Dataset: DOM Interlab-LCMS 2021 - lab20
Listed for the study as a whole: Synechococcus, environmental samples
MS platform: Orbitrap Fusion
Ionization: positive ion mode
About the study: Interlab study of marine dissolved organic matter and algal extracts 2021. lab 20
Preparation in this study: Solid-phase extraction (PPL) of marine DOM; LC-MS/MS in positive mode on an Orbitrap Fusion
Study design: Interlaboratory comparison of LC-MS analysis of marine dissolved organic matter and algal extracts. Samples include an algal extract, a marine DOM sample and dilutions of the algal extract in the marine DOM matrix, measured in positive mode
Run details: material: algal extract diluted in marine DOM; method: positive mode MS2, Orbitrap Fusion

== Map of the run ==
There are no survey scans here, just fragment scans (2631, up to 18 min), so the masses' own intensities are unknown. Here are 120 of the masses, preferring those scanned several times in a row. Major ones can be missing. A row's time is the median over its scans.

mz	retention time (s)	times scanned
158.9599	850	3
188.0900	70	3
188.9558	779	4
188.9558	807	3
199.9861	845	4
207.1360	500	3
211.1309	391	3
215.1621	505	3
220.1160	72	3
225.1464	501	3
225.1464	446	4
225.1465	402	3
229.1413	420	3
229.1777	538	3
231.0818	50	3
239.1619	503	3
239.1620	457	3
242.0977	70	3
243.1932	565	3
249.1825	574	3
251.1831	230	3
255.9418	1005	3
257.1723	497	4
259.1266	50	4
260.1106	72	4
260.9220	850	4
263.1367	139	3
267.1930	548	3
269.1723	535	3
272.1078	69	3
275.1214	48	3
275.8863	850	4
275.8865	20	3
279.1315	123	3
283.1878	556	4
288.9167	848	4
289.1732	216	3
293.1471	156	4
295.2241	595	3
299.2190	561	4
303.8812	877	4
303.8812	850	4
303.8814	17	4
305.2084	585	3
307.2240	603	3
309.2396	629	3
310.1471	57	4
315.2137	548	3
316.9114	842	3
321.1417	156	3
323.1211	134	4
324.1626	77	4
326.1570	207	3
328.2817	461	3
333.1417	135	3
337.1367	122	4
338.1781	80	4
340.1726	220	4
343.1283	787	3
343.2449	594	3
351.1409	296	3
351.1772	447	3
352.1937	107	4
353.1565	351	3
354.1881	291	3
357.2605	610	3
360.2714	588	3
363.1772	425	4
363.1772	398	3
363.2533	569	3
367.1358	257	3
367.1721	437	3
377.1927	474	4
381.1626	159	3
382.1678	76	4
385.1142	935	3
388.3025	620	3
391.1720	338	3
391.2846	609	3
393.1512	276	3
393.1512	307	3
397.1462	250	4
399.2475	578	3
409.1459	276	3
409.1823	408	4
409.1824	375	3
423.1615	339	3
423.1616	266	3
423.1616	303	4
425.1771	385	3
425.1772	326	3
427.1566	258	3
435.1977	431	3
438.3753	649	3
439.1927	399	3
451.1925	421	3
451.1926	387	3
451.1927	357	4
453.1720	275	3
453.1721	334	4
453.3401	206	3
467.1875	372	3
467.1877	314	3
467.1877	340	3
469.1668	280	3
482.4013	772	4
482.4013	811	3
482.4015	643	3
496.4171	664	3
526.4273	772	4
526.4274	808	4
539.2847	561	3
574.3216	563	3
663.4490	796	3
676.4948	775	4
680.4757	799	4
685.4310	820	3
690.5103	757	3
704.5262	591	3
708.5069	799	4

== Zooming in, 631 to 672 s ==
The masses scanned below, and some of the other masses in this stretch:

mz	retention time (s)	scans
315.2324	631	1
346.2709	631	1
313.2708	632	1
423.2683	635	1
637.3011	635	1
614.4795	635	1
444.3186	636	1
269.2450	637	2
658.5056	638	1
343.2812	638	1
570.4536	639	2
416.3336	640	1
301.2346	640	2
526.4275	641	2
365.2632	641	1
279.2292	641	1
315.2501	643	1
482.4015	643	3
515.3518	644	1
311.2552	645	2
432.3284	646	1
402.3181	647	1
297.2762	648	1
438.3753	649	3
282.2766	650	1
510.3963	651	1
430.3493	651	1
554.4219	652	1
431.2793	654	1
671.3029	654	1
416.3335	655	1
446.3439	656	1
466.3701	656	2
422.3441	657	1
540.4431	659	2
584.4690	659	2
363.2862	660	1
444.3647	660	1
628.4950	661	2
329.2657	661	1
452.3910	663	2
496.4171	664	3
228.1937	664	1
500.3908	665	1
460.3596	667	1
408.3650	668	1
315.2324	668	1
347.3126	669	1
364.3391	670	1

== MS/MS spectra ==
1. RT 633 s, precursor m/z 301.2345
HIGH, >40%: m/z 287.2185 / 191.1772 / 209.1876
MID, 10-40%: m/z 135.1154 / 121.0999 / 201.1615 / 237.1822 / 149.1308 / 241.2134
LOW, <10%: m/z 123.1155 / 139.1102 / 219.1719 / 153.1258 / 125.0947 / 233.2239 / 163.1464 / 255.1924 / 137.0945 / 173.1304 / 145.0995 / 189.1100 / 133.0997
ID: Likely formula C17H32O4 ([M+H]+, ion C17H33O4+). Estimated probability 0.99.
Fragment ions:
- 287.2185: C16H31O4+ (CH2 lost)
- 255.1924: C15H27O3+ (C2H6O lost)
- 241.2134: C15H29O2+ (C2H4O2 lost)
- 237.1822: C15H25O2+
- 219.1719: C15H23O+
- 209.1876: C14H25O+ (C3H8O3 lost)
- 201.1615: C15H21+
- 191.1772: C14H23+
- 163.1464: C12H19+
- 153.1258: C10H17O+
- 149.1308: C11H17+
- 139.1102: C9H15O+
- 137.0945: C9H13O+
- 135.1154: C10H15+
- 125.0947: C8H13O+
- 123.1155: C9H15+
- 121.0999: C9H13+

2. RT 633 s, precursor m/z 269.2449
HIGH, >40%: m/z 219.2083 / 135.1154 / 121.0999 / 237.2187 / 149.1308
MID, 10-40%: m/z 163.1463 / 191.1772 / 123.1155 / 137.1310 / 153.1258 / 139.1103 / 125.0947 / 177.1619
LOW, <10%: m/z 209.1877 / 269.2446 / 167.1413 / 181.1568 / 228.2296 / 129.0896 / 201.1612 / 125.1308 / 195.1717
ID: Tentatively the lipid FA 16:1 methyl ester (C17H32O2, [M+H]+). Estimated probability 0.57.
Fragment ions:
- 269.2446: C17H33O2+ precursor
- 237.2187: C16H29O+ (CH4O lost)
- 219.2083: C16H27+
- 209.1877: C14H25O+ (C3H8O lost)
- 191.1772: C14H23+
- 181.1568: C12H21O+ (C5H12O lost)
- 167.1413: C11H19O+
- 153.1258: C10H17O+
- 139.1103: C9H15O+
- 137.1310: C10H17+
- 135.1154: C10H15+
- 129.0896: C7H13O2+
- 125.0947: C8H13O+
- 123.1155: C9H15+
- 121.0999: C9H13+

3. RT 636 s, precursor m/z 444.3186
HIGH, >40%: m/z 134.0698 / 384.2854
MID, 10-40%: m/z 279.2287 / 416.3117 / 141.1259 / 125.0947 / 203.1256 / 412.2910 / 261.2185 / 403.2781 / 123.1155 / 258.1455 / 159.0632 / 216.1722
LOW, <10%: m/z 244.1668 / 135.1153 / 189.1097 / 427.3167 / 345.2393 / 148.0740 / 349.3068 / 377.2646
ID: Losses from the precursor: CH4O to 412.2910. Low-mass fragments fit 159.0632 C7H11O4+, 141.1259 C9H17O+, 135.1153 C10H15+, 134.0698 C7H8N3+, 125.0947 C8H13O+, 123.1155 C9H15+. Ranked ion formulas (unconfirmed): C26H42N3O3+, score 0.14.

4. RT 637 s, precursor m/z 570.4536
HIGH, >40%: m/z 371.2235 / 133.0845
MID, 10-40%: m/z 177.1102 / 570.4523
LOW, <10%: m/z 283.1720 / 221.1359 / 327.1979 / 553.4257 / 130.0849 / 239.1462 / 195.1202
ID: Likely formula C29H60O9 ([M+NH4]+, ion C29H64NO9+). Estimated probability 0.94.
Candidates for C29H60O9 [M+NH4]+, with the chance of each:
- CCCCCCCCCCCC(C)OCCOCCOCCOCCOCCOCCOCCOCCO: 0.23
- CCCCCCCCCCCCCOCCOCCOCCOCCOCCOCCOCCOCCO: 0.06
- CCCCCCC(CCCCCC)OCCOCCOCCOCCOCCOCCOCCOCCO (in silico): 0.03
- none of these: 0.68
Fragment ions:
- 570.4523: C29H64NO9+ precursor
- 553.4257: C29H61O9+ (NH3 lost)
- 371.2235: C16H35O9+
- 327.1979: C14H31O8+
- 283.1720: C12H27O7+
- 221.1359: C10H21O5+
- 177.1102: C8H17O4+
- 133.0845: C6H13O3+

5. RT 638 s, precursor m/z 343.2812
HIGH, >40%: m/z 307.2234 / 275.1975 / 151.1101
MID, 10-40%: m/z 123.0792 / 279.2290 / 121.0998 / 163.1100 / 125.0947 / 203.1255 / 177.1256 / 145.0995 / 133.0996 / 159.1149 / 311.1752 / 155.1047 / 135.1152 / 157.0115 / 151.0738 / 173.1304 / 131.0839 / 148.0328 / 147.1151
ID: Likely formula C20H38O4 ([M+H]+, ion C20H39O4+). Estimated probability 0.92. Likely class: Fatty Acyls.
Fragment ions:
- 279.2290: C18H31O2+
- 203.1255: C10H19O4+
- 177.1256: C12H17O+
- 173.1304: C13H17+
- 163.1100: C11H15O+
- 159.1149: C12H15+
- 155.1047: C9H15O2+
- 151.1101: C10H15O+
- 151.0738: C9H11O2+
- 147.1151: C11H15+
- 145.0995: C11H13+
- 135.1152: C10H15+
- 133.0996: C10H13+
- 131.0839: C10H11+
- 125.0947: C8H13O+
- 123.0792: C8H11O+
- 121.0998: C9H13+

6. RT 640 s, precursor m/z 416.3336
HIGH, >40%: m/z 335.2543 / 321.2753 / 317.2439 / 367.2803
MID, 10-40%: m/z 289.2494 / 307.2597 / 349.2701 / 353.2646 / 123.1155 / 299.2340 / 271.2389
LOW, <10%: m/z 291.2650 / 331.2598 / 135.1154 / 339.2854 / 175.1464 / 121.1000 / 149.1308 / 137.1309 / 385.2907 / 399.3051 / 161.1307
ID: Composition C23H46NO5+; not identified further. Estimated probability 1.00.
Fragment ions:
- 399.3051: C23H43O5+ (NH3 lost)
- 385.2907: C22H41O5+ (CH5N lost)
- 367.2803: C22H39O4+
- 353.2646: C21H37O4+
- 349.2701: C22H37O3+
- 339.2854: C21H39O3+ (C2H7NO2 lost)
- 335.2543: C21H35O3+
- 331.2598: C22H35O2+
- 321.2753: C21H37O2+
- 317.2439: C21H33O2+
- 307.2597: C20H35O2+
- 299.2340: C21H31O+
- 291.2650: C20H35O+
- 289.2494: C20H33O+
- 271.2389: C20H31+
- 175.1464: C13H19+
- 161.1307: C12H17+
- 149.1308: C11H17+
- 137.1309: C10H17+
- 135.1154: C10H15+
- 123.1155: C9H15+
- 121.1000: C9H13+

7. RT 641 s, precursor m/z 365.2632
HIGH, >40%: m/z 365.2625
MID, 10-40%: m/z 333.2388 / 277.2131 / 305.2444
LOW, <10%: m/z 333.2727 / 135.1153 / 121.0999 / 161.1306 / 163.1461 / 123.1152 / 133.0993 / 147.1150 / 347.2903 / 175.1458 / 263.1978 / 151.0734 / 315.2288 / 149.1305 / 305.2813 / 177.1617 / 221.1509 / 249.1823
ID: Comes out with scan 5, and together they fit one molecule, C20H38O4, as [M+H]+ there and [M+Na]+ here. So this ion is probably C20H38NaO4+.
Fragment ions:
- 365.2625: C20H38NaO4+ precursor
- 305.2444: C20H33O2+
- 277.2131: C18H29O2+
- 263.1978: C17H27O2+
- 177.1617: C13H21+
- 175.1458: C13H19+
- 163.1461: C12H19+
- 161.1306: C12H17+
- 151.0734: C9H11O2+
- 149.1305: C11H17+
- 147.1150: C11H15+
- 135.1153: C10H15+
- 133.0993: C10H13+
- 123.1152: C9H15+
- 121.0999: C9H13+

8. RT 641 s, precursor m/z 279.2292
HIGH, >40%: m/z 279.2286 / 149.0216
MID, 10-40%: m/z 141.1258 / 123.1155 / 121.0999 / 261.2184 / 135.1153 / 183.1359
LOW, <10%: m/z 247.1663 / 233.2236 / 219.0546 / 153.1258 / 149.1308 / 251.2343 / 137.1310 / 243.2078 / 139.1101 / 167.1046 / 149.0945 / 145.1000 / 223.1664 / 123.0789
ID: Composition C18H31O2+; not identified further. May be an in-source fragment. Estimated probability 0.99.
Fragment ions:
- 279.2286: C18H31O2+ precursor
- 261.2184: C18H29O+ (H2O lost)
- 251.2343: C17H31O+ (CO lost)
- 243.2078: C18H27+ (2 H2O lost)
- 233.2236: C17H29+ (CH2O2 lost)
- 223.1664: C14H23O2+ (C4H8 lost)
- 183.1359: C11H19O2+ (C7H12 lost)
- 167.1046: C10H15O2+
- 153.1258: C10H17O+
- 149.1308: C11H17+
- 149.0945: C10H13O+
- 145.1000: C11H13+
- 141.1258: C9H17O+
- 139.1101: C9H15O+
- 137.1310: C10H17+
- 135.1153: C10H15+
- 123.1155: C9H15+
- 123.0789: C8H11O+
- 121.0999: C9H13+

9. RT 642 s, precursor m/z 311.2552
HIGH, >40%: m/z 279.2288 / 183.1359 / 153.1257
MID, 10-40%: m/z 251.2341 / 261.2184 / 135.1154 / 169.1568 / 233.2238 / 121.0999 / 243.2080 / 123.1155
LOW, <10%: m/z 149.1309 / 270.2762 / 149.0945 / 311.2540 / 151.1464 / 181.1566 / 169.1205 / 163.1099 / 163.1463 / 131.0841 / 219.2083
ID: Composition C19H35O3+; not identified further. Estimated probability 1.00. Likely class: Fatty Acyls.
Fragment ions:
- 311.2540: C19H35O3+ precursor
- 279.2288: C18H31O2+ (CH4O lost)
- 261.2184: C18H29O+
- 251.2341: C17H31O+ (C2H4O2 lost)
- 243.2080: C18H27+
- 233.2238: C17H29+ (C2H6O3 lost)
- 219.2083: C16H27+ (C3H8O3 lost)
- 183.1359: C11H19O2+
- 181.1566: C12H21O+
- 169.1568: C11H21O+
- 169.1205: C10H17O2+
- 163.1463: C12H19+
- 163.1099: C11H15O+
- 153.1257: C10H17O+
- 151.1464: C11H19+
- 149.1309: C11H17+
- 149.0945: C10H13O+
- 135.1154: C10H15+
- 131.0841: C10H11+
- 123.1155: C9H15+
- 121.0999: C9H13+

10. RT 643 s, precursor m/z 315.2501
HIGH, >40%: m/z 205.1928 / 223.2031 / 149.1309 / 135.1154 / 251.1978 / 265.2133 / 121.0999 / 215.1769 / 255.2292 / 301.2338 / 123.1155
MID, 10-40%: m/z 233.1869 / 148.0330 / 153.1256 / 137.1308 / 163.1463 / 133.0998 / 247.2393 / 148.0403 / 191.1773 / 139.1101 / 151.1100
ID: Likely formula C18H34O4 ([M+H]+, ion C18H35O4+). Estimated probability 0.92.
Fragment ions:
- 301.2338: C17H33O4+ (CH2 lost)
- 265.2133: C17H29O2+
- 255.2292: C16H31O2+ (C2H4O2 lost)
- 251.1978: C16H27O2+
- 233.1869: C16H25O+
- 223.2031: C15H27O+ (C3H8O3 lost)
- 215.1769: C16H23+
- 205.1928: C15H25+
- 163.1463: C12H19+
- 153.1256: C10H17O+
- 151.1100: C10H15O+
- 149.1309: C11H17+
- 139.1101: C9H15O+
- 137.1308: C10H17+
- 135.1154: C10H15+
- 133.0998: C10H13+
- 123.1155: C9H15+
- 121.0999: C9H13+

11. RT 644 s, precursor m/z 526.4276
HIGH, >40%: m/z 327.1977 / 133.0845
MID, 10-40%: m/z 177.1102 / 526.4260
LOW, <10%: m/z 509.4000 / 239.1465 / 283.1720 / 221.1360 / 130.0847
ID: Likely formula C27H56O8 ([M+NH4]+, ion C27H60NO8+). Estimated probability 0.90. Likely class: Organooxygen compounds.
Fragment ions:
- 526.4260: C27H60NO8+ precursor
- 509.4000: C27H57O8+ (NH3 lost)
- 327.1977: C14H31O8+
- 283.1720: C12H27O7+
- 239.1465: C10H23O6+

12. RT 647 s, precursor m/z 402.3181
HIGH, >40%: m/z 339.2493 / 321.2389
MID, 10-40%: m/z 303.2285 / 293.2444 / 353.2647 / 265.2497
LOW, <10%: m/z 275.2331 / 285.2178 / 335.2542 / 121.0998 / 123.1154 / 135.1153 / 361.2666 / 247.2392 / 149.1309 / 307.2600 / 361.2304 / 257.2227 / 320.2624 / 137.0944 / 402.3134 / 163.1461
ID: Likely formula C22H40O5 ([M+NH4]+, ion C22H44NO5+). Estimated probability 0.94.
Fragment ions:
- 402.3134: C22H44NO5+ precursor
- 353.2647: C21H37O4+
- 339.2493: C20H35O4+
- 335.2542: C21H35O3+
- 321.2389: C20H33O3+
- 303.2285: C20H31O2+
- 293.2444: C19H33O2+
- 285.2178: C20H29O+
- 275.2331: C19H31O+
- 265.2497: C18H33O+
- 121.0998: C9H13+

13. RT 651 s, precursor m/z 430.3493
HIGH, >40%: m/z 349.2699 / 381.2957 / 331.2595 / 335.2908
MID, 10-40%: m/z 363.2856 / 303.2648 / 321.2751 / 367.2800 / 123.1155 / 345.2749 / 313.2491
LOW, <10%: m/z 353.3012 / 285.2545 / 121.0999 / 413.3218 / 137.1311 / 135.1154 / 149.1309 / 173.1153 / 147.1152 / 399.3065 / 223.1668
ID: Likely formula C24H44O5 ([M+NH4]+, ion C24H48NO5+). Estimated probability 0.99.
Fragment ions:
- 413.3218: C24H45O5+ (NH3 lost)
- 399.3065: C23H43O5+ (CH5N lost)
- 381.2957: C23H41O4+
- 367.2800: C22H39O4+
- 363.2856: C23H39O3+
- 353.3012: C22H41O3+ (C2H7NO2 lost)
- 349.2699: C22H37O3+
- 345.2749: C23H37O2+
- 335.2908: C22H39O2+
- 331.2595: C22H35O2+
- 321.2751: C21H37O2+
- 313.2491: C22H33O+
- 303.2648: C21H35O+
- 285.2545: C21H33+
- 223.1668: C14H23O2+
- 173.1153: C9H17O3+
- 149.1309: C11H17+
- 147.1152: C11H15+
- 137.1311: C10H17+
- 135.1154: C10H15+
- 123.1155: C9H15+
- 121.0999: C9H13+

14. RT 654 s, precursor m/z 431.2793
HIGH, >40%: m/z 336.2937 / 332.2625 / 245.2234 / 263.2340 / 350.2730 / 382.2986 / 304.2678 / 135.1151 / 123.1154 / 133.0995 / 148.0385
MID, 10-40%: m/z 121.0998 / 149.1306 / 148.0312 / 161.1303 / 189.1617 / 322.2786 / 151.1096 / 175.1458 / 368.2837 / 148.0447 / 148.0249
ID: Low-mass fragments fit 161.1303 C12H17+, 151.1096 C10H15O+, 149.1306 C11H17+, 135.1151 C10H15+, 133.0995 C10H13+, 123.1154 C9H15+, 121.0998 C9H13+.

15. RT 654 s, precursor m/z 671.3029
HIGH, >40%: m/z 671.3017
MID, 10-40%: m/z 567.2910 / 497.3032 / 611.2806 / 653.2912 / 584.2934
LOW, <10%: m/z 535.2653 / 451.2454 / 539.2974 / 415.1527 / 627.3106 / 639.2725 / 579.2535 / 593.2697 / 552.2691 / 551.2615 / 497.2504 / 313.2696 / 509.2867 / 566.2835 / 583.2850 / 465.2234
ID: Losses from the precursor: H2O to 653.2912, C2H4O2 to 611.2806. Ranked ion formulas (unconfirmed): C40H44N2NaO6+, score 0.31; C31H52NaO12S+, score 0.25.

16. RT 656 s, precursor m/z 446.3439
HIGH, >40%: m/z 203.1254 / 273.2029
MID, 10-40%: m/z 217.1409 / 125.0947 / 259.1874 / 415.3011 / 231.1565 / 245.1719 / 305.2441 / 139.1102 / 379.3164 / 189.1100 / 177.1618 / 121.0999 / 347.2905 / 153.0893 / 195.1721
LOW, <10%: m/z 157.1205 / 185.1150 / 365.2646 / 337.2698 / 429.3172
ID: Likely formula C24H44O6 ([M+NH4]+, ion C24H48NO6+). Estimated probability 0.84.
Fragment ions:
- 429.3172: C24H45O6+ (NH3 lost)
- 415.3011: C23H43O6+ (CH5N lost)
- 365.2646: C22H37O4+
- 347.2905: C23H39O2+
- 337.2698: C21H37O3+
- 273.2029: C15H29O4+
- 259.1874: C14H27O4+
- 245.1719: C13H25O4+
- 231.1565: C12H23O4+
- 217.1409: C11H21O4+
- 203.1254: C10H19O4+
- 195.1721: C13H23O+
- 189.1100: C9H17O4+
- 185.1150: C10H17O3+
- 177.1618: C13H21+
- 157.1205: C9H17O2+
- 153.0893: C9H13O2+
- 139.1102: C9H15O+
- 125.0947: C8H13O+
- 121.0999: C9H13+

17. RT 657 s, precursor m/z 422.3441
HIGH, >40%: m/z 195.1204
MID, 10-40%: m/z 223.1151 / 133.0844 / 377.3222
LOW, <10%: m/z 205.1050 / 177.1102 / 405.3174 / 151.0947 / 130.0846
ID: Tentative composition C22H48NO6+. Estimated probability 0.62.
Fragment ions:
- 405.3174: C22H45O6+ (NH3 lost)
- 377.3222: C21H45O5+ (CH3NO lost)
- 223.1151: C9H19O6+
- 205.1050: C9H17O5+
- 195.1204: C8H19O5+
- 151.0947: C6H15O4+

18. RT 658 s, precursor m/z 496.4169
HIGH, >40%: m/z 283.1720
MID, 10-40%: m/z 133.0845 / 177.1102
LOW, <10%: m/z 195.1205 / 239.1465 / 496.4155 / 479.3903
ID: Likely formula C26H54O7 ([M+NH4]+, ion C26H58NO7+). Estimated probability 0.95. Likely class: Organooxygen compounds.
Candidates for C26H54O7 [M+NH4]+, with the chance of each:
- 3,6,9,12,15,18-Hexaoxadotriacontan-1-ol, CCCCCCCCCCCCCCOCCOCCOCCOCCOCCOCCO: 0.43
- CCCCCCCCCCCCC(C)OCCOCCOCCOCCOCCOCCO (in silico): 0.07
- none of these: 0.50
Fragment ions:
- 496.4155: C26H58NO7+ precursor
- 283.1720: C12H27O7+
- 239.1465: C10H23O6+
- 195.1205: C8H19O5+

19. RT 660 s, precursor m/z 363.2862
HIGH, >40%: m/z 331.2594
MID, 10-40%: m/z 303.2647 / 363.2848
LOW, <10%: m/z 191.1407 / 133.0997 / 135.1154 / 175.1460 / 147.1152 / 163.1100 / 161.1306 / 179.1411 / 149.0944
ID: Composition C23H39O3+; not identified further. Estimated probability 1.00.
Fragment ions:
- 363.2848: C23H39O3+ precursor
- 331.2594: C22H35O2+ (CH4O lost)
- 303.2647: C21H35O+ (C2H4O2 lost)
- 191.1407: C13H19O+

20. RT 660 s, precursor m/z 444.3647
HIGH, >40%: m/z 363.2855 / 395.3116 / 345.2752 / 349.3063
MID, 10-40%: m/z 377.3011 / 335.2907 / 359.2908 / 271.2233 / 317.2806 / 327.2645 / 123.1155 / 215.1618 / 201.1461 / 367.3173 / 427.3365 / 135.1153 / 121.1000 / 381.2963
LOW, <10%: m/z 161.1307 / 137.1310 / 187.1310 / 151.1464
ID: Likely formula C25H46O5 ([M+NH4]+, ion C25H50NO5+). Estimated probability 0.93.
Fragment ions:
- 427.3365: C25H47O5+ (NH3 lost)
- 395.3116: C24H43O4+
- 381.2963: C23H41O4+
- 377.3011: C24H41O3+
- 367.3173: C23H43O3+ (C2H7NO2 lost)
- 363.2855: C23H39O3+
- 359.2908: C24H39O2+
- 349.3063: C23H41O2+
- 345.2752: C23H37O2+
- 335.2907: C22H39O2+
- 327.2645: C23H35O+
- 317.2806: C22H37O+
- 271.2233: C16H31O3+
- 215.1618: C12H23O3+
- 201.1461: C11H21O3+
- 187.1310: C10H19O3+
- 161.1307: C12H17+
- 151.1464: C11H19+
- 137.1310: C10H17+
- 135.1153: C10H15+
- 123.1155: C9H15+
- 121.1000: C9H13+

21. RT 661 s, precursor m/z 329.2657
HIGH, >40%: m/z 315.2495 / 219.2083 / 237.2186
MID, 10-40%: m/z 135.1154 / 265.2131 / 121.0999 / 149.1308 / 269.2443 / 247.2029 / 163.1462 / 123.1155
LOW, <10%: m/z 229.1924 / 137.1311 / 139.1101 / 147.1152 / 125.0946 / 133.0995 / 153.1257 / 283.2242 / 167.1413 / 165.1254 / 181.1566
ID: Likely formula C19H36O4 ([M+H]+, ion C19H37O4+). Estimated probability 0.99.
Fragment ions:
- 315.2495: C18H35O4+ (CH2 lost)
- 283.2242: C17H31O3+ (C2H6O lost)
- 269.2443: C17H33O2+ (C2H4O2 lost)
- 265.2131: C17H29O2+
- 247.2029: C17H27O+
- 237.2186: C16H29O+ (C3H8O3 lost)
- 229.1924: C17H25+
- 219.2083: C16H27+
- 167.1413: C11H19O+
- 165.1254: C11H17O+
- 163.1462: C12H19+
- 153.1257: C10H17O+
- 149.1308: C11H17+
- 147.1152: C11H15+
- 139.1101: C9H15O+
- 137.1311: C10H17+
- 135.1154: C10H15+
- 133.0995: C10H13+
- 125.0946: C8H13O+
- 123.1155: C9H15+
- 121.0999: C9H13+

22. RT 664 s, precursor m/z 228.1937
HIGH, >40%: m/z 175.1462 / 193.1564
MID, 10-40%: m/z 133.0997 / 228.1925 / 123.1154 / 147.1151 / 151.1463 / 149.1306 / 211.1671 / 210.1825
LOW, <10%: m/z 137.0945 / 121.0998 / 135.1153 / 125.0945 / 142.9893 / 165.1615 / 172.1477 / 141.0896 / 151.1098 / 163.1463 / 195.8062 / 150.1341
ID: Composition C13H26NO2+; not identified further. Estimated probability 1.00.
Fragment ions:
- 228.1925: C13H26NO2+ precursor
- 211.1671: C13H23O2+ (NH3 lost)
- 210.1825: C13H24NO+ (H2O lost)
- 193.1564: C13H21O+ (H2O + NH3 lost)
- 175.1462: C13H19+ (2 H2O + NH3 lost)
- 165.1615: C12H21+ (CH5NO2 lost)
- 151.1463: C11H19+ (C2H7NO2 lost)
- 149.1306: C11H17+
- 147.1151: C11H15+
- 141.0896: C8H13O2+ (C5H13N lost)
- 135.1153: C10H15+
- 133.0997: C10H13+
- 125.0945: C8H13O+
- 123.1154: C9H15+
- 121.0998: C9H13+

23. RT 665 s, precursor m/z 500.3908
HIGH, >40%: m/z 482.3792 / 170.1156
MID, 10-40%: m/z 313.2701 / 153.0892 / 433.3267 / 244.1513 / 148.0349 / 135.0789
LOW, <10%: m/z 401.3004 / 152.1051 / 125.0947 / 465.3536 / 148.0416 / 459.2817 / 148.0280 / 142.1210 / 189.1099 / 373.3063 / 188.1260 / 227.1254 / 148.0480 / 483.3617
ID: Likely formula C28H53NO6 ([M+H]+, ion C28H54NO6+). Estimated probability 0.90. Likely class: Glycerolipids.
Fragment ions:
- 483.3617: C28H51O6+ (NH3 lost)
- 482.3792: C28H52NO5+ (H2O lost)
- 465.3536: C28H49O5+ (H2O + NH3 lost)
- 433.3267: C27H45O4+
- 401.3004: C26H41O3+
- 373.3063: C25H41O2+
- 313.2701: C19H37O3+
- 244.1513: C12H22NO4+
- 227.1254: C12H19O4+
- 189.1099: C9H17O4+
- 188.1260: C9H18NO3+
- 170.1156: C9H16NO2+
- 153.0892: C9H13O2+
- 152.1051: C9H14NO+
- 142.1210: C8H16NO+
- 135.0789: C9H11O+
- 125.0947: C8H13O+

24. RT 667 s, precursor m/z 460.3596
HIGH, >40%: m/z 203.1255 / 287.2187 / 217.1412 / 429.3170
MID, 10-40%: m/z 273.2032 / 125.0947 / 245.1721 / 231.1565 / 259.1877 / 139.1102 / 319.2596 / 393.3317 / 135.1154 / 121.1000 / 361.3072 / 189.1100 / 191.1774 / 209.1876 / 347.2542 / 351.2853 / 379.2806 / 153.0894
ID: Likely formula C25H46O6 ([M+NH4]+, ion C25H50NO6+). Estimated probability 0.96.
Fragment ions:
- 429.3170: C24H45O6+ (CH5N lost)
- 379.2806: C23H39O4+
- 361.3072: C24H41O2+
- 351.2853: C22H39O3+
- 347.2542: C22H35O3+
- 287.2187: C16H31O4+
- 273.2032: C15H29O4+
- 259.1877: C14H27O4+
- 245.1721: C13H25O4+
- 231.1565: C12H23O4+
- 217.1412: C11H21O4+
- 209.1876: C14H25O+
- 203.1255: C10H19O4+
- 191.1774: C14H23+
- 189.1100: C9H17O4+
- 153.0894: C9H13O2+
- 139.1102: C9H15O+
- 135.1154: C10H15+
- 125.0947: C8H13O+
- 121.1000: C9H13+

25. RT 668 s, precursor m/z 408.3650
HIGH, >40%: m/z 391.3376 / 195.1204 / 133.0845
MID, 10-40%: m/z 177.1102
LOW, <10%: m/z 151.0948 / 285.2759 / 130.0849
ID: Likely formula C22H46O5 ([M+NH4]+, ion C22H50NO5+). Estimated probability 0.97. Likely class: Organooxygen compounds.
Candidates for C22H46O5 [M+NH4]+, with the chance of each:
- 2-[2-[2-(2-tetradecoxyethoxy)ethoxy]ethoxy]ethanol, CCCCCCCCCCCCCCOCCOCCOCCOCCO: 0.50
- none of these: 0.50
Fragment ions:
- 391.3376: C22H47O5+ (NH3 lost)
- 195.1204: C8H19O5+
- 151.0948: C6H15O4+

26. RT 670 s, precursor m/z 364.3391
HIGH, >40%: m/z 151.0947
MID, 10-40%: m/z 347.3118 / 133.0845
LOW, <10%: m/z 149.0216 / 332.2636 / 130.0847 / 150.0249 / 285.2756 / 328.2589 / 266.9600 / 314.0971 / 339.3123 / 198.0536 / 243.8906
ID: Likely formula C20H42O4 ([M+NH4]+, ion C20H46NO4+). Estimated probability 0.95. Likely class: Organooxygen compounds.
Candidates for C20H42O4 [M+NH4]+, with the chance of each:
- 2-[2-(2-tetradecoxyethoxy)ethoxy]ethanol, CCCCCCCCCCCCCCOCCOCCOCCO: 0.45
- CCC(C)CCCCCCCCCCOCCOCCOCCO (in silico): 0.03
- none of these: 0.52
Fragment ions:
- 347.3118: C20H43O4+ (NH3 lost)
- 151.0947: C6H15O4+

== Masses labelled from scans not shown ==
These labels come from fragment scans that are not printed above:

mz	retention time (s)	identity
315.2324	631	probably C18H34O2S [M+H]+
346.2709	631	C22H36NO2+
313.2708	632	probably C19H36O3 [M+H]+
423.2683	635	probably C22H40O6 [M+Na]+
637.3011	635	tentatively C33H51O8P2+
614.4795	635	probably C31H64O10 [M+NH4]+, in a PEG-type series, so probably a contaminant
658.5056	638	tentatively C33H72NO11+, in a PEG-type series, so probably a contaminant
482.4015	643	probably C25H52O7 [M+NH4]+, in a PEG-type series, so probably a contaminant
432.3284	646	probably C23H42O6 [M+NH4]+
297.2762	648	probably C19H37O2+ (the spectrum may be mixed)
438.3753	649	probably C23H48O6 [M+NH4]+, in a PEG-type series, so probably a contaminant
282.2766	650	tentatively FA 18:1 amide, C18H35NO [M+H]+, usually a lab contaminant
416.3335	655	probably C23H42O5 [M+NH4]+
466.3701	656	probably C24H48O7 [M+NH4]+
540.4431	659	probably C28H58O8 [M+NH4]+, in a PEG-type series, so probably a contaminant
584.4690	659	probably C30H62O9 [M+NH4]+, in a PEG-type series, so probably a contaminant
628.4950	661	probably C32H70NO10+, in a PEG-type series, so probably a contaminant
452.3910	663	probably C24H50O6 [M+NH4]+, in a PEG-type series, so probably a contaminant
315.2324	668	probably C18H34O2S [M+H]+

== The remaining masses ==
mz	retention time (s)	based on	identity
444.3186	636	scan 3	unknown
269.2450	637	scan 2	tentatively FA 16:1 methyl ester, C17H32O2 [M+H]+
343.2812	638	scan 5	probably C20H38O4 [M+H]+
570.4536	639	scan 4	probably C29H60O9 [M+NH4]+, in a PEG-type series, so probably a contaminant
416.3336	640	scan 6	C23H46NO5+
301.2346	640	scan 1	probably C17H32O4 [M+H]+
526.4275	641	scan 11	probably C27H56O8 [M+NH4]+, in a PEG-type series, so probably a contaminant
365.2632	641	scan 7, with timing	probably [M+Na]+ of the molecule that gives 343.2812 (C20H38O4)
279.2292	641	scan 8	C18H31O2+
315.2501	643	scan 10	probably C18H34O4 [M+H]+
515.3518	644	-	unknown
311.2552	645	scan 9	C19H35O3+
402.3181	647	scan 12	probably C22H40O5 [M+NH4]+
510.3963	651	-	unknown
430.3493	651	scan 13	probably C24H44O5 [M+NH4]+
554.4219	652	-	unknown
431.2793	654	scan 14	unknown
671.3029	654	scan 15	unknown
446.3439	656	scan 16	probably C24H44O6 [M+NH4]+
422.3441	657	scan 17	tentatively C22H48NO6+
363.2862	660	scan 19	C23H39O3+
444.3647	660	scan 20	probably C25H46O5 [M+NH4]+
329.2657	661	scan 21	probably C19H36O4 [M+H]+
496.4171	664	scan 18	probably C26H54O7 [M+NH4]+, in a PEG-type series, so probably a contaminant
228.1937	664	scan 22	C13H26NO2+
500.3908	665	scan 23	probably C28H53NO6 [M+H]+
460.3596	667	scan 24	probably C25H46O6 [M+NH4]+
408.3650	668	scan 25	probably C22H46O5 [M+NH4]+, in a PEG-type series, so probably a contaminant
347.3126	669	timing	probably [M+H]+ of the molecule that gives 364.3391 (C20H42O4), in a PEG-type series, so probably a contaminant
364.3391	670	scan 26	probably C20H42O4 [M+NH4]+, in a PEG-type series, so probably a contaminant

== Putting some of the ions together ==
- At 638 s, 2 masses probably come from one molecule, C20H38O4: 343.2812 [M+H]+ and 365.2632 [M+Na]+.
- At 670 s, 2 masses probably come from one molecule, C20H42O4, in a PEG-type series, so probably a contaminant: 364.3391 [M+NH4]+ and 347.3126 [M+H]+.